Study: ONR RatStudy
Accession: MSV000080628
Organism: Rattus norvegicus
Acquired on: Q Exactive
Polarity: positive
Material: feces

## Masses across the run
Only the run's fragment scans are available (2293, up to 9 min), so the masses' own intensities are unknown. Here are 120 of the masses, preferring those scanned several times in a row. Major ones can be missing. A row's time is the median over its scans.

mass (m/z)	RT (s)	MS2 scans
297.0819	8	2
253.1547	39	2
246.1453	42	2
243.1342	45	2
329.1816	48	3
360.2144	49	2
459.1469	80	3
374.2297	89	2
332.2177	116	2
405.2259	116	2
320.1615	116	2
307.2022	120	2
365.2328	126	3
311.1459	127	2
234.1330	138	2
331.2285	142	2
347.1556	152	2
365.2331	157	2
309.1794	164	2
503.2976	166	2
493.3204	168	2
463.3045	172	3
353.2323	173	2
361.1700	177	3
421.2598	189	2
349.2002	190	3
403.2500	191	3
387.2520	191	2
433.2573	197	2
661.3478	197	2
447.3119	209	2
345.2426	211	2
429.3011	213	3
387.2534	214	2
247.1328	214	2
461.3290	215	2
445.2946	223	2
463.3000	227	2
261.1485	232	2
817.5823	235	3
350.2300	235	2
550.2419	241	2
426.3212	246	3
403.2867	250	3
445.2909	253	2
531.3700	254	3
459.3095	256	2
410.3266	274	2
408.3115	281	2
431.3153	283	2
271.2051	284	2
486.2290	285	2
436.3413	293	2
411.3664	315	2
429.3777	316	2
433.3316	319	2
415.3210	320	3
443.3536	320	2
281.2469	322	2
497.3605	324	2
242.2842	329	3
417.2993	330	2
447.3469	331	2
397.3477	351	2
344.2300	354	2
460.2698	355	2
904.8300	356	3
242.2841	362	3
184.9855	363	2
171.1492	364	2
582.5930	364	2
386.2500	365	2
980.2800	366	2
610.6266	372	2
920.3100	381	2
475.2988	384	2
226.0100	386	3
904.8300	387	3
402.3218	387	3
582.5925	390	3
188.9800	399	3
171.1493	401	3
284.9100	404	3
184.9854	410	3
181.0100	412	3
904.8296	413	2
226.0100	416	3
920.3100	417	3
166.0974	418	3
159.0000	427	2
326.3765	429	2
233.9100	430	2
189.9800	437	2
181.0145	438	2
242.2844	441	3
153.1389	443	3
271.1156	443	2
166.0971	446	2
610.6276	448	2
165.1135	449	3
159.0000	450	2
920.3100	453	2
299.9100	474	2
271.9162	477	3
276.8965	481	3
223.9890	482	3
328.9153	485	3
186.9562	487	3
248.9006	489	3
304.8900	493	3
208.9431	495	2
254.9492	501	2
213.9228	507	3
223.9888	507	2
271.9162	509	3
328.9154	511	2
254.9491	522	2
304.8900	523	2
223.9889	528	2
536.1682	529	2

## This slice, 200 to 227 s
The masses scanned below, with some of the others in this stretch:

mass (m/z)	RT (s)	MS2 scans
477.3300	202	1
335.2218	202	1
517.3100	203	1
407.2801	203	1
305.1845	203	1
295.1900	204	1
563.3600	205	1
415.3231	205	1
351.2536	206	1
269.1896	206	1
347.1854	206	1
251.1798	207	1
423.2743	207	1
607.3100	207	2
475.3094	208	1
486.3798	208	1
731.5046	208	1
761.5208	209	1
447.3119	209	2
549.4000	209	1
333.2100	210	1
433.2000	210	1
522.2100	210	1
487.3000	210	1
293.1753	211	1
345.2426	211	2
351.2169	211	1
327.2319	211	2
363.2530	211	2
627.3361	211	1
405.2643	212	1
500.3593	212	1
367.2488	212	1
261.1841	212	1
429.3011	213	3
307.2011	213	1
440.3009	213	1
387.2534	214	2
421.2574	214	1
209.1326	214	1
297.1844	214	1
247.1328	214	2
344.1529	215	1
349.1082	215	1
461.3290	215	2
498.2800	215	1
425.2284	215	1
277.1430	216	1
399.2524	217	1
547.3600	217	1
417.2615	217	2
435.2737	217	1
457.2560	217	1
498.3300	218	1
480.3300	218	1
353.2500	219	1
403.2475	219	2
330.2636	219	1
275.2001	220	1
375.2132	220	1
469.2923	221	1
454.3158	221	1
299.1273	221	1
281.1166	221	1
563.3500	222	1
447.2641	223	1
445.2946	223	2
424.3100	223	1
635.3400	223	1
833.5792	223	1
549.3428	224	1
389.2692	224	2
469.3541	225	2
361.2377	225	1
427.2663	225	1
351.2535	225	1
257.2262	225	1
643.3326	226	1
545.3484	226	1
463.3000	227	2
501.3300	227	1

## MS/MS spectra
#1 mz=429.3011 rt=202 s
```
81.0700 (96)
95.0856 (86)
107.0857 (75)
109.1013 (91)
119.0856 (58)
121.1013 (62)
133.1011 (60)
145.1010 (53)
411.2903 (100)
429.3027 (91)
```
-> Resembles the [M+H-2H2O]+ spectrum of cholic acid (CC(CCC(=O)O)C1CCC2C3C(O)CC4CC(O)CCC4(C)C3CC(O)C12C, m/z 373.2737); the precursor differs by +C3H4O. That gives C27H41O4+. The link is tentative.
Peak formulas, by exact mass: 81.0700 C6H9+; 95.0856 C7H11+; 107.0857 C8H11+; 109.1013 C8H13+; 119.0856 C9H11+; 133.1011 C10H13+; 145.1010 C11H13+; 429.3027 C27H41O4+ precursor

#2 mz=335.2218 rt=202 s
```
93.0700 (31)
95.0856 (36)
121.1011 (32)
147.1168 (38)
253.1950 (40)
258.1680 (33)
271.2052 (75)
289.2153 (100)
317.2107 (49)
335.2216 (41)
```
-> Ion C20H31O4+, likely [M+H]+ of C20H30O4; structure open.
Candidates for C20H30O4 [M+H]+, with the chance of each: C=CC1(C)CC(O)C2(CCC3C(C)(C(=O)O)CCCC3(C)C2=O)C1 (18%); Agathic acid, C=C1CCC2C(C)(C(=O)O)CCCC2(C)C1CCC(C)=CC(=O)O (12%); CC1(C(=O)O)CCCC2(C)C3CCC4CC3(CCC12)CC4C(=O)O (11%); other (59%)
Peak formulas, by exact mass: 93.0700 C7H9+; 95.0856 C7H11+; 147.1168 C11H15+; 253.1950 C19H25+; 271.2052 C19H27O+; 289.2153 C19H29O2+; 317.2107 C20H29O3+; 335.2216 C20H31O4+ precursor

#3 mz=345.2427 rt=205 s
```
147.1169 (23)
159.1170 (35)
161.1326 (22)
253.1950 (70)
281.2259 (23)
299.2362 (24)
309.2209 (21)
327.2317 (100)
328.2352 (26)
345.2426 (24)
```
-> Level 3: related to the [M+H-H2O]+ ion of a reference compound, CC1(C(=O)O)CCCC2(C)C1CCC13CC(CCC21)C1(CO)OC31, with +C2H4 (+28.0313 Da). Ion formula C22H33O3+. Treat the relationship as a lead only.
Peak formulas, by exact mass: 147.1169 C11H15+; 159.1170 C12H15+; 161.1326 C12H17+; 253.1950 C19H25+; 281.2259 C21H29+; 299.2362 C21H31O+; 309.2209 C22H29O+; 327.2317 C22H31O2+; 345.2426 C22H33O3+ precursor

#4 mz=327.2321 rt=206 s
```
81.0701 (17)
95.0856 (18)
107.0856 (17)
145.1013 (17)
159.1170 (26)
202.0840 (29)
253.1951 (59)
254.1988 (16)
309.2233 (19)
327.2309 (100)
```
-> Composition C22H31O2+; not identified further. Likely class: Steroids and steroid derivatives.
Peak formulas, by exact mass: 81.0701 C6H9+; 95.0856 C7H11+; 107.0856 C8H11+; 145.1013 C11H13+; 159.1170 C12H15+; 253.1951 C19H25+; 309.2233 C22H29O+; 327.2309 C22H31O2+ precursor

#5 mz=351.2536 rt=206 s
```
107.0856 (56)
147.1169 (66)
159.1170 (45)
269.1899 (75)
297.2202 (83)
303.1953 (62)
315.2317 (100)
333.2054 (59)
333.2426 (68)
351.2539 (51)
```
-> Composition C21H35O4+; not identified further. Likely class: Steroids and steroid derivatives.
Peak formulas, by exact mass: 107.0856 C8H11+; 147.1169 C11H15+; 159.1170 C12H15+; 269.1899 C19H25O+; 297.2202 C21H29O+; 303.1953 C19H27O3+; 315.2317 C21H31O2+; 333.2426 C21H33O3+; 351.2539 C21H35O4+ precursor

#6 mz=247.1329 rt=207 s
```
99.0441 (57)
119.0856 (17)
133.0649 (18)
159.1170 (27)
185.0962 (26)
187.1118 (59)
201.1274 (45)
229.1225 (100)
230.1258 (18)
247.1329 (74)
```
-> Composition C15H19O3+; not identified further.
Peak formulas, by exact mass: 99.0441 C5H7O2+; 119.0856 C9H11+; 133.0649 C9H9O+; 159.1170 C12H15+; 185.0962 C13H13O+; 187.1118 C13H15O+; 201.1274 C14H17O+; 229.1225 C15H17O2+; 247.1329 C15H19O3+ precursor

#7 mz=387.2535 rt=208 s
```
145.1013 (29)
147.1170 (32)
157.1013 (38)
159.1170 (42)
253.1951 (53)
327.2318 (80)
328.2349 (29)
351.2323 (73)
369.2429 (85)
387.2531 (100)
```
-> Composition C24H35O4+; not identified further. Likely class: Steroids and steroid derivatives.
Peak formulas, by exact mass: 145.1013 C11H13+; 147.1170 C11H15+; 157.1013 C12H13+; 159.1170 C12H15+; 253.1951 C19H25+; 327.2318 C22H31O2+; 351.2323 C24H31O2+; 369.2429 C24H33O3+; 387.2531 C24H35O4+ precursor

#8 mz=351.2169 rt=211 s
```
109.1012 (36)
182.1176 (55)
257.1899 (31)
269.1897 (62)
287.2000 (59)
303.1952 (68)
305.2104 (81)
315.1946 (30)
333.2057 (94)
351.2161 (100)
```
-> Composition C20H31O5+; not identified further.
Peak formulas, by exact mass: 109.1012 C8H13+; 257.1899 C18H25O+; 269.1897 C19H25O+; 287.2000 C19H27O2+; 303.1952 C19H27O3+; 305.2104 C19H29O3+; 315.1946 C20H27O3+; 333.2057 C20H29O4+; 351.2161 C20H31O5+ precursor

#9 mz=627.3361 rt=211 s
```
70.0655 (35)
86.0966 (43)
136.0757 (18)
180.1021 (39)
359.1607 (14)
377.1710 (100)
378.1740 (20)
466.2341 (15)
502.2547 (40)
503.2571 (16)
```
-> Ion C33H47N4O8+, likely [M+H]+ of C33H46N4O8; structure open. Likely class: Tetrapyrroles and derivatives.
Peak formulas, by exact mass: 70.0655 C4H8N+; 86.0966 C5H12N+; 136.0757 C8H10NO+; 180.1021 C10H14NO2+; 359.1607 C19H23N2O5+; 377.1710 C19H25N2O6+; 466.2341 C26H32N3O5+; 502.2547 C26H36N3O7+

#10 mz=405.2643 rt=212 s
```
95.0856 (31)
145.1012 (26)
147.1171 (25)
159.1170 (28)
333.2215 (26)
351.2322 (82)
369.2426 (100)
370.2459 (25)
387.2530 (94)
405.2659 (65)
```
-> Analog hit: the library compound | CC(CCC(=O)O)C1CCC2C3C(=O)CC4CC(=O)CCC4(C)C3CCC12C | [M+H]+ | delta +15.9949 | +O. Formula C24H36O5, [M+H]+. Treat the relationship as a lead only.
Peak formulas, by exact mass: 95.0856 C7H11+; 145.1012 C11H13+; 147.1171 C11H15+; 159.1170 C12H15+; 333.2215 C24H29O+; 351.2322 C24H31O2+; 405.2659 C24H37O5+ precursor

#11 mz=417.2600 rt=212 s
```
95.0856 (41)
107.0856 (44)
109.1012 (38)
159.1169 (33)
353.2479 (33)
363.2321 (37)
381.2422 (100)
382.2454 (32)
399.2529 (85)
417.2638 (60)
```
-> Composition C25H37O5+; not identified further.
Peak formulas, by exact mass: 95.0856 C7H11+; 107.0856 C8H11+; 109.1012 C8H13+; 159.1169 C12H15+; 353.2479 C24H33O2+; 363.2321 C25H31O2+; 381.2422 C25H33O3+; 399.2529 C25H35O4+; 417.2638 C25H37O5+ precursor

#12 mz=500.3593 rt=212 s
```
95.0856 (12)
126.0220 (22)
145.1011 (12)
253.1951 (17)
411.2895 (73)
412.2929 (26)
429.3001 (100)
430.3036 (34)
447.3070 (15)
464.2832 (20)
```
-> Ion C27H50NO7+, likely [M+NH4]+ of C27H46O7; structure open. Likely class: Steroids and steroid derivatives.
Peak formulas, by exact mass: 95.0856 C7H11+; 145.1011 C11H13+; 253.1951 C19H25+; 411.2895 C27H39O3+; 429.3001 C27H41O4+

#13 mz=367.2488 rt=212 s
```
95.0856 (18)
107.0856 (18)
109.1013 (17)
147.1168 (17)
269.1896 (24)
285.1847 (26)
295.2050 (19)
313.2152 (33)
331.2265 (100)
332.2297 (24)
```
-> Composition C21H35O5+; not identified further. Likely class: Steroids and steroid derivatives.
Peak formulas, by exact mass: 95.0856 C7H11+; 107.0856 C8H11+; 109.1013 C8H13+; 147.1168 C11H15+; 269.1896 C19H25O+; 285.1847 C19H25O2+; 295.2050 C21H27O+; 313.2152 C21H29O2+; 331.2265 C21H31O3+

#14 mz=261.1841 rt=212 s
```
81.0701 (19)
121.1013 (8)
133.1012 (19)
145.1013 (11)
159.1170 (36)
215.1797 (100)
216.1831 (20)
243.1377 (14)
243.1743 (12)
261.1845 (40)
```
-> Ion C17H25O2+, likely [M+H]+ of C17H24O2; structure open.
Peak formulas, by exact mass: 81.0701 C6H9+; 133.1012 C10H13+; 145.1013 C11H13+; 159.1170 C12H15+; 215.1797 C16H23+; 243.1743 C17H23O+; 261.1845 C17H25O2+ precursor

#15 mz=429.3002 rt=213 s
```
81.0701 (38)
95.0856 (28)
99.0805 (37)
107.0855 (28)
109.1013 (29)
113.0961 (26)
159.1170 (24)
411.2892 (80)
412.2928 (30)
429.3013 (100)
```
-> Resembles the [M+H-H2O]+ spectrum of Gitoxigenin (CC12CCC(O)CC1CCC1C2CCC2(C)C(C3=CC(=O)OC3)C(O)CC12O, m/z 373.2373); the precursor differs by +C4H8. That gives C27H41O4+. The formula is firmer than the structure.
Peak formulas, by exact mass: 81.0701 C6H9+; 95.0856 C7H11+; 107.0855 C8H11+; 109.1013 C8H13+; 159.1170 C12H15+; 411.2892 C27H39O3+; 429.3013 C27H41O4+ precursor

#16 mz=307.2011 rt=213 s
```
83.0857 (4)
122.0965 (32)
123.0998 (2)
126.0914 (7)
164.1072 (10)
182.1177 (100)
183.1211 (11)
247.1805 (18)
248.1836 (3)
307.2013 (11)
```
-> Best ion formula, uncertain: C17H27N2O3+.
Peak formulas, by exact mass: 83.0857 C6H11+; 122.0965 C8H12N+; 126.0914 C7H12NO+; 164.1072 C10H14NO+; 182.1177 C10H16NO2+; 247.1805 C15H23N2O+; 307.2013 C17H27N2O3+ precursor

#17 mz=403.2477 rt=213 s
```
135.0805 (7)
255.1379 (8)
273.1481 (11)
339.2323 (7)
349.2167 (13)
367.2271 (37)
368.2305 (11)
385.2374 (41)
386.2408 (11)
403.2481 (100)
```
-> Composition C24H35O5+; not identified further.
Peak formulas, by exact mass: 135.0805 C9H11O+; 255.1379 C17H19O2+; 273.1481 C17H21O3+; 339.2323 C23H31O2+; 349.2167 C24H29O2+; 367.2271 C24H31O3+; 385.2374 C24H33O4+; 403.2481 C24H35O5+ precursor

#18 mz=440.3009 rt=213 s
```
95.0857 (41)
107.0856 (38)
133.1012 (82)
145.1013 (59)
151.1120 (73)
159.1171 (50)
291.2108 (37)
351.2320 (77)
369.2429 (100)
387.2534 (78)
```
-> Ion C24H42NO6+, likely [M+NH4]+ of C24H38O6; structure open. Likely class: Steroids and steroid derivatives.
Candidates for C24H38O6 [M+NH4]+, with the chance of each: CC(CCC(=O)O)C1CCC2C3C(O)CC4CC(O)CCC4(C)C3CC(=O)OC12C (18%); CC(CCC(=O)O)C1CCC2C3C(O)C(=O)C4CC(O)CCC4(C)C3CC(O)C12C (6%); CC(CCC(=O)O)C1CCC2C3C(O)CC4CC(O)CCC4(C)C3C(=O)C(O)C12C (5%); CC(CCC(=O)O)C1CCC2C3C(O)CC4CC(O)CCC4(C)C3(O)CC(=O)C12C (3%); CC(C(O)CC(=O)O)C1CCC2C3C(=O)C(O)C4CC(O)CCC4(C)C3CCC12C (in silico) (3%); other (65%)
Peak formulas, by exact mass: 95.0857 C7H11+; 107.0856 C8H11+; 133.1012 C10H13+; 145.1013 C11H13+; 151.1120 C10H15O+; 159.1171 C12H15+; 291.2108 C22H27+; 351.2320 C24H31O2+; 369.2429 C24H33O3+; 387.2534 C24H35O4+

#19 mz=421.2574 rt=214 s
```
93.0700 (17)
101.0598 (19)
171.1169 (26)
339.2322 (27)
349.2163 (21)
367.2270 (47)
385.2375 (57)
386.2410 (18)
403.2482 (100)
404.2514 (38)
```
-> Level 3: related to the [M+H]+ ion of Digitoxigenin, CC12CCC(O)CC1CCC1C2CCC2(C)C(C3=CC(=O)OC3)CCC12O, with +CH2O2 (+46.0055 Da). Formula C24H36O6, [M+H]+. Treat the relationship as a lead only.
Peak formulas, by exact mass: 93.0700 C7H9+; 171.1169 C13H15+; 339.2322 C23H31O2+; 367.2270 C24H31O3+; 385.2375 C24H33O4+; 403.2482 C24H35O5+

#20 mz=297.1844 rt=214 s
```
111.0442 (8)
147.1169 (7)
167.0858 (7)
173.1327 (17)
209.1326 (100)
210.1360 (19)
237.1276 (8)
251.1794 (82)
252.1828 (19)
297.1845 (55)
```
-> Ion C20H25O2+, likely [M+H]+ of C20H24O2; structure open.
Candidates for C20H24O2 [M+H]+, with the chance of each: CC(C)c1ccc2c(c1)CCC1C3=C(CCC21C)C(=O)OC3 (44%); other (56%)
Peak formulas, by exact mass: 111.0442 C6H7O2+; 147.1169 C11H15+; 167.0858 C13H11+; 173.1327 C13H17+; 209.1326 C16H17+; 237.1276 C17H17O+; 251.1794 C19H23+; 297.1845 C20H25O2+ precursor

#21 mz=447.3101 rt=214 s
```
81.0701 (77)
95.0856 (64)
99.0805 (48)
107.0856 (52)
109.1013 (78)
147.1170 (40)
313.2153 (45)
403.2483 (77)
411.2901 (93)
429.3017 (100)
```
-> Comes out with scan 12, and together they fit one molecule, C27H46O7, as [M+NH4]+ there and [M+H-2H2O]+ here. So this ion is probably C27H43O5+.
Peak formulas, by exact mass: 81.0701 C6H9+; 95.0856 C7H11+; 99.0805 C6H11O+; 107.0856 C8H11+; 109.1013 C8H13+; 147.1170 C11H15+; 313.2153 C21H29O2+; 403.2483 C24H35O5+; 411.2901 C27H39O3+; 429.3017 C27H41O4+

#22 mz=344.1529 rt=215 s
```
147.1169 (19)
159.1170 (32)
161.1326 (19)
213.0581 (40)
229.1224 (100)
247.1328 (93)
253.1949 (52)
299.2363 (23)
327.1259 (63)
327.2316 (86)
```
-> Ion C16H26NO5S+, likely [M+NH4]+ of C16H22O5S; structure open.
Peak formulas, by exact mass: 147.1169 C11H15+; 159.1170 C12H15+; 161.1326 C12H17+; 213.0581 C10H13O3S+; 229.1224 C15H17O2+; 247.1328 C15H19O3+; 327.1259 C16H23O5S+

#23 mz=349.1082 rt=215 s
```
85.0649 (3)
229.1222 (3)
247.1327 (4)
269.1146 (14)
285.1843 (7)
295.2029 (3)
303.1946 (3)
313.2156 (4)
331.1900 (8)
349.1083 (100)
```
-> Comes out with scan 22, and the two masses fit one molecule, C16H22O5S, as [M+NH4]+ there and [M+Na]+ here. So this ion is probably C16H22NaO5S+.
Peak formulas, by exact mass: 85.0649 C5H9O+; 247.1327 C15H19O3+; 269.1146 C15H18NaO3+; 349.1083 C16H22NaO5S+ precursor

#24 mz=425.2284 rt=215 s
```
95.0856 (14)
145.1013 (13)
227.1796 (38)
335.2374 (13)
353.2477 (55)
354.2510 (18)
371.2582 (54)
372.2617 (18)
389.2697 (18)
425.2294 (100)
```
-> Tentatively Dehydrocholic acid, CC(CCC(=O)O)C1CCC2C3C(=O)CC4CC(=O)CCC4(C)C3CC(=O)C12C or a related isomer (C24H34O5, [M+Na]+).
Candidates for C24H34O5 [M+Na]+, with the chance of each: Dehydrocholic acid, CC(CCC(=O)O)C1CCC2C3C(=O)CC4CC(=O)CCC4(C)C3CC(=O)C12C (11%); Telocinobufagin, CC12CCC(O)CC1(O)CCC1C2CCC2(C)C(c3ccc(=O)oc3)CCC12O (8%); Gamabufotalin, CC12CCC(O)CC1CCC1C2C(O)CC2(C)C(c3ccc(=O)oc3)CCC12O (8%); 12alpha-hydroxybufalin, CC12CCC(O)CC1CCC1C2CC(O)C2(C)C(c3ccc(=O)oc3)CCC12O (6%); Bufogenin B, CC12CCC(O)CC1CCC1C2CCC2(C)C(c3ccc(=O)oc3)C(O)CC12O (5%); other (62%)
Peak formulas, by exact mass: 95.0856 C7H11+; 145.1013 C11H13+; 227.1796 C17H23+; 425.2294 C24H34NaO5+ precursor

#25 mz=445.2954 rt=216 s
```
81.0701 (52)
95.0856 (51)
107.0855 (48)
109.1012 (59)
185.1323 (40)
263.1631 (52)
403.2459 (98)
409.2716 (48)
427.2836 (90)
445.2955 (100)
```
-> Best ion formula, uncertain: C27H41O5+.
Peak formulas, by exact mass: 81.0701 C6H9+; 95.0856 C7H11+; 107.0855 C8H11+; 109.1012 C8H13+; 185.1323 C14H17+; 263.1631 C16H23O3+; 403.2459 C24H35O5+; 409.2716 C27H37O3+; 427.2836 C27H39O4+; 445.2955 C27H41O5+ precursor

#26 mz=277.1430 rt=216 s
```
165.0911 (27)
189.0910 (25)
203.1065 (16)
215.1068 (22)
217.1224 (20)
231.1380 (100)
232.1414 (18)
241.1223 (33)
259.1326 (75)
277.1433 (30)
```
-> Ion C16H21O4+, likely [M+H]+ of C16H20O4; structure open.
Candidates, with the chance of each: CC1=C(C)C(=O)C(CCC2(C)CCC(=O)O2)=C(C)C1=O as [M+H]+ (21%); CC(=CCC1=C(C)C(=O)C(C)=C(C)C1=O)CCC(=O)O as [M+H]+ (16%); Tocopheronic acid, CC1=C(C)C(=O)C(CCC(C)(O)CCC(=O)O)=C(C)C1=O as [M+H-H2O]+ (7%); other (56%)
Peak formulas, by exact mass: 165.0911 C10H13O2+; 189.0910 C12H13O2+; 203.1065 C13H15O2+; 215.1068 C14H15O2+; 217.1224 C14H17O2+; 231.1380 C15H19O2+; 241.1223 C16H17O2+; 259.1326 C16H19O3+; 277.1433 C16H21O4+ precursor

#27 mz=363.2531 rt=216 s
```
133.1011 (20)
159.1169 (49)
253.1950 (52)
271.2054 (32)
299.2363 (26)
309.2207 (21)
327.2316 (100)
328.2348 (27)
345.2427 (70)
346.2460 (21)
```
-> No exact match. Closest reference: aphidicolin, CC1(CO)C(O)CCC2(C)C1CCC1CC3CC12CCC3(O)CO ([M+H-H2O]+ 321.2424), shifted by +42.0106 (+C2H2O). That gives C22H35O4+. Treat the relationship as a lead only.
Peak formulas, by exact mass: 133.1011 C10H13+; 159.1169 C12H15+; 299.2363 C21H31O+; 309.2207 C22H29O+; 327.2316 C22H31O2+; 345.2427 C22H33O3+

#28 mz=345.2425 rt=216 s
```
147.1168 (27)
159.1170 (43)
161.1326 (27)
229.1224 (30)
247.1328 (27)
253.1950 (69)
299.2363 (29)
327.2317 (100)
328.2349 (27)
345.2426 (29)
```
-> Composition C22H33O3+; not identified further.
Peak formulas, by exact mass: 147.1168 C11H15+; 159.1170 C12H15+; 161.1326 C12H17+; 229.1224 C15H17O2+; 247.1328 C15H19O3+; 253.1950 C19H25+; 299.2363 C21H31O+; 327.2317 C22H31O2+; 345.2426 C22H33O3+ precursor

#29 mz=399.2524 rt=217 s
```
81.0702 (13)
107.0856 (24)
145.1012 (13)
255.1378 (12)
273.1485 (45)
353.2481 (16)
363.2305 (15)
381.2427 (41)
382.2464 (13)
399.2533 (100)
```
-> Composition C25H35O4+; not identified further. Likely class: Prenol lipids.
Peak formulas, by exact mass: 81.0702 C6H9+; 107.0856 C8H11+; 145.1012 C11H13+; 255.1378 C17H19O2+; 273.1485 C17H21O3+; 353.2481 C24H33O2+; 363.2305 C25H31O2+; 381.2427 C25H33O3+; 399.2533 C25H35O4+ precursor

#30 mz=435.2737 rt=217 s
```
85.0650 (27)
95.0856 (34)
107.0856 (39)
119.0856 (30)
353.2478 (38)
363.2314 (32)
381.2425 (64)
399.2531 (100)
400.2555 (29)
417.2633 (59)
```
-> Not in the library, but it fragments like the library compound (CC(CCC(=O)O)C1CCC2C3C(=O)C(O)C4CC(O)CCC4(C)C3CCC12C) offset by +27.9949 = +CO. Likely C25H38O6, observed as [M+H]+. The link is tentative.
Peak formulas, by exact mass: 95.0856 C7H11+; 107.0856 C8H11+; 119.0856 C9H11+; 353.2478 C24H33O2+; 363.2314 C25H31O2+; 381.2425 C25H33O3+; 399.2531 C25H35O4+; 417.2633 C25H37O5+

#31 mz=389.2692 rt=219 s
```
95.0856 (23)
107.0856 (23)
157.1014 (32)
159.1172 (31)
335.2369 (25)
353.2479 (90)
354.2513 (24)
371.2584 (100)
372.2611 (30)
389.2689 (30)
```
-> Composition C24H37O4+; not identified further. Likely class: Steroids and steroid derivatives.
Peak formulas, by exact mass: 95.0856 C7H11+; 107.0856 C8H11+; 157.1014 C12H13+; 159.1172 C12H15+; 335.2369 C24H31O+; 353.2479 C24H33O2+; 371.2584 C24H35O3+; 389.2689 C24H37O4+ precursor

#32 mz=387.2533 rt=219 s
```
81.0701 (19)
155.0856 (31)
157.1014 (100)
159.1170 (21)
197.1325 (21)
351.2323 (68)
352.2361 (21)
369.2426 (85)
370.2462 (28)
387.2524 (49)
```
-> Appears at about the same time as scan 10, and the two masses fit one molecule, C24H36O5, as [M+H]+ there and [M+H-H2O]+ here. That would make the ion C24H35O4+.
Peak formulas, by exact mass: 81.0701 C6H9+; 155.0856 C12H11+; 157.1014 C12H13+; 159.1170 C12H15+; 197.1325 C15H17+; 351.2323 C24H31O2+; 369.2426 C24H33O3+; 387.2524 C24H35O4+ precursor

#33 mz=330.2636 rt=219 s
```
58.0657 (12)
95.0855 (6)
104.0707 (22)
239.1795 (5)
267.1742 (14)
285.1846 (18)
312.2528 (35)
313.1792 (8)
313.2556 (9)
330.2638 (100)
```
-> Composition C18H36NO4+; not identified further.
Peak formulas, by exact mass: 58.0657 C3H8N+; 95.0855 C7H11+; 104.0707 C4H10NO2+; 312.2528 C18H34NO3+; 330.2638 C18H36NO4+ precursor

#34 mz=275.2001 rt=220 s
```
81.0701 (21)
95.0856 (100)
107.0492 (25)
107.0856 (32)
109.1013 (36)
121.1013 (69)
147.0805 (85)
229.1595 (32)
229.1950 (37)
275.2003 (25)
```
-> Composition C18H27O2+; not identified further.
Peak formulas, by exact mass: 81.0701 C6H9+; 95.0856 C7H11+; 107.0492 C7H7O+; 107.0856 C8H11+; 109.1013 C8H13+; 147.0805 C10H11O+; 229.1595 C16H21O+; 229.1950 C17H25+; 275.2003 C18H27O2+ precursor

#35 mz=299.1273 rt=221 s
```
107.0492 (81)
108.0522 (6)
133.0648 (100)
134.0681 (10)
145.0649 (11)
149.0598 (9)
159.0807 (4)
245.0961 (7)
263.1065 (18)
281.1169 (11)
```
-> [M+H]+ of Enterolactone (C18H18O4); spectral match. O=C1OCC(Cc2cccc(O)c2)C1Cc1cccc(O)c1. Class: Lignans, neolignans and related compounds / Furanoid lignans.
Peak formulas, by exact mass: 107.0492 C7H7O+; 133.0648 C9H9O+; 145.0649 C10H9O+; 149.0598 C9H9O2+; 159.0807 C11H11O+; 245.0961 C18H13O+; 263.1065 C18H15O2+; 281.1169 C18H17O3+

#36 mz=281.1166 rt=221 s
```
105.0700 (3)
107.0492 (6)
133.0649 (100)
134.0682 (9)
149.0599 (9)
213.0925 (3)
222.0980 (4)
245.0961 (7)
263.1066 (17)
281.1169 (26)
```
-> Elutes with scan 35, and the two masses fit one molecule, C18H18O4, as [M+H]+ there and [M+H-H2O]+ here. So this ion is probably C18H17O3+.
Peak formulas, by exact mass: 107.0492 C7H7O+; 133.0649 C9H9O+; 149.0599 C9H9O2+; 245.0961 C18H13O+; 263.1066 C18H15O2+; 281.1169 C18H17O3+ precursor

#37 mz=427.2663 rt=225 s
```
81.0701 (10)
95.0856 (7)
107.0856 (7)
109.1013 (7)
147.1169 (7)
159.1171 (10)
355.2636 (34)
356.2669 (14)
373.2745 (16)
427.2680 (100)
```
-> Composition C21H40NaO7+; not identified further. Likely class: Fatty Acyls. Another ion of the same compound would help confirm this.
Peak formulas, by exact mass: 81.0701 C6H9+; 95.0856 C7H11+; 107.0856 C8H11+; 109.1013 C8H13+; 147.1169 C11H15+; 159.1171 C12H15+; 427.2680 C21H40NaO7+ precursor

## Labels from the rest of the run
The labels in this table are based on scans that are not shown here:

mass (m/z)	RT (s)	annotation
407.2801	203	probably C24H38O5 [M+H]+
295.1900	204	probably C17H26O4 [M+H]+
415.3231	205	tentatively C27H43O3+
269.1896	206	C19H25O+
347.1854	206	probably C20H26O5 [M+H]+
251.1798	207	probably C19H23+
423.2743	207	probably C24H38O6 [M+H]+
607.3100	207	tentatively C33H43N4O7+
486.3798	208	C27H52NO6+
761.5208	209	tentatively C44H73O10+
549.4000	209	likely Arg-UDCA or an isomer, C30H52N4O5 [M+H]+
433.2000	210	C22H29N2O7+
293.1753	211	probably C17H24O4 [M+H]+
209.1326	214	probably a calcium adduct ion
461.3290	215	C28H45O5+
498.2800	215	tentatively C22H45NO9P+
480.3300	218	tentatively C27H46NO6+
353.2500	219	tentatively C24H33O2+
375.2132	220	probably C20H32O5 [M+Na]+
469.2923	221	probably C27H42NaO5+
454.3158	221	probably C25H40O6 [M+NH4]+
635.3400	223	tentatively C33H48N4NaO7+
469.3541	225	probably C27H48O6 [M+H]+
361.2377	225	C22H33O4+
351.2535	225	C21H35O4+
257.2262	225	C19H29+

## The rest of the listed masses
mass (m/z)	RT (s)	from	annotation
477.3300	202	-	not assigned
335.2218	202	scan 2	probably C20H30O4 [M+H]+
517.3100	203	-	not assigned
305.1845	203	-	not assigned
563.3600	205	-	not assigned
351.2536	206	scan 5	C21H35O4+
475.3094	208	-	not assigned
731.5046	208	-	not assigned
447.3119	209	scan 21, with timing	probably [M+H-2H2O]+ of the molecule that gives 500.3593 (C27H46O7)
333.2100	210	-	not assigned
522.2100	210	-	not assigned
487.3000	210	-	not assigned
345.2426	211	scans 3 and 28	C22H33O3+
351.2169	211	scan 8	C20H31O5+
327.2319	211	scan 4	C22H31O2+
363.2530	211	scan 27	C22H35O4+
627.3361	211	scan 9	probably C33H46N4O8 [M+H]+
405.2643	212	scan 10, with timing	probably [M+H-H2O]+ of the molecule that gives 440.3009 (C24H38O6)
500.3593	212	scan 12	probably C27H46O7 [M+NH4]+
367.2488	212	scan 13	C21H35O5+
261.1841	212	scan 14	probably C17H24O2 [M+H]+
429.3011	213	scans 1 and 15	C27H41O4+
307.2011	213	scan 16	tentatively C17H27N2O3+
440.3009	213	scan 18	probably C24H38O6 [M+NH4]+
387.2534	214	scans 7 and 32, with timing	probably [M+H-2H2O]+ of the molecule that gives 440.3009 (C24H38O6)
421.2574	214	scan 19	probably C24H36O6 [M+H]+
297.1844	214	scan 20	probably C20H24O2 [M+H]+
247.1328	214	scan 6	C15H19O3+
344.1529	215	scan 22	probably C16H22O5S [M+NH4]+
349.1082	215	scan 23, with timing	probably [M+Na]+ of the molecule that gives 344.1529 (C16H22O5S)
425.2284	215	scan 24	tentatively Dehydrocholic acid or an isomer, C24H34O5 [M+Na]+
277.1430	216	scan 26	probably C16H20O4 [M+H]+
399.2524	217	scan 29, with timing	probably [M+H-2H2O]+ of the molecule that gives 435.2737 (C25H38O6)
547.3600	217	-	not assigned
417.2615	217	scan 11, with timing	probably [M+H-H2O]+ of the molecule that gives 435.2737 (C25H38O6)
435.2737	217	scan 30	probably C25H38O6 [M+H]+
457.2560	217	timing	probably [M+Na]+ of the molecule that gives 435.2737 (C25H38O6)
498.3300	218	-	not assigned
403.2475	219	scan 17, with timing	probably [M+H]+ of the molecule that gives 425.2284 (tentatively Dehydrocholic acid or an isomer)
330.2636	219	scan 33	C18H36NO4+
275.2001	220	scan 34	C18H27O2+
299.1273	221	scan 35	putatively Enterolactone, C18H18O4 [M+H]+
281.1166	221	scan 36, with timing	probably [M+H-H2O]+ of the molecule that gives 299.1273 (putatively Enterolactone)
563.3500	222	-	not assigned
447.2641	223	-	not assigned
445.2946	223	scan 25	tentatively C27H41O5+
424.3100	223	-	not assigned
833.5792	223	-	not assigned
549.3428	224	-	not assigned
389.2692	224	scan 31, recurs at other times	C24H37O4+ (perhaps background, or a peak's tail)
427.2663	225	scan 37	probably C21H40NaO7+
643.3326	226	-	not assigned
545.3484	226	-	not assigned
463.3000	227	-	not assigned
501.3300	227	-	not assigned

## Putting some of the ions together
- At 212 s, 2 masses probably come from one molecule, C27H46O7: 500.3593 [M+NH4]+ and 447.3119 [M+H-2H2O]+.
- At 213 s, 3 masses probably come from one molecule, C24H38O6: 440.3009 [M+NH4]+, 405.2643 [M+H-H2O]+ and 387.2534 [M+H-2H2O]+.
- At 215 s, 2 masses probably come from one molecule, C16H22O5S: 344.1529 [M+NH4]+ and 349.1082 [M+Na]+.
- At 215 s, 2 masses probably come from one molecule, tentatively Dehydrocholic acid or an isomer (C24H34O5): 425.2284 [M+Na]+ and 403.2475 [M+H]+.
- At 217 s, 4 masses probably come from one molecule, C25H38O6: 435.2737 [M+H]+, 457.2560 [M+Na]+, 417.2615 [M+H-H2O]+ and 399.2524 [M+H-2H2O]+.
- At 221 s, 2 masses probably come from one molecule, putatively Enterolactone (C18H18O4): 299.1273 [M+H]+ and 281.1166 [M+H-H2O]+.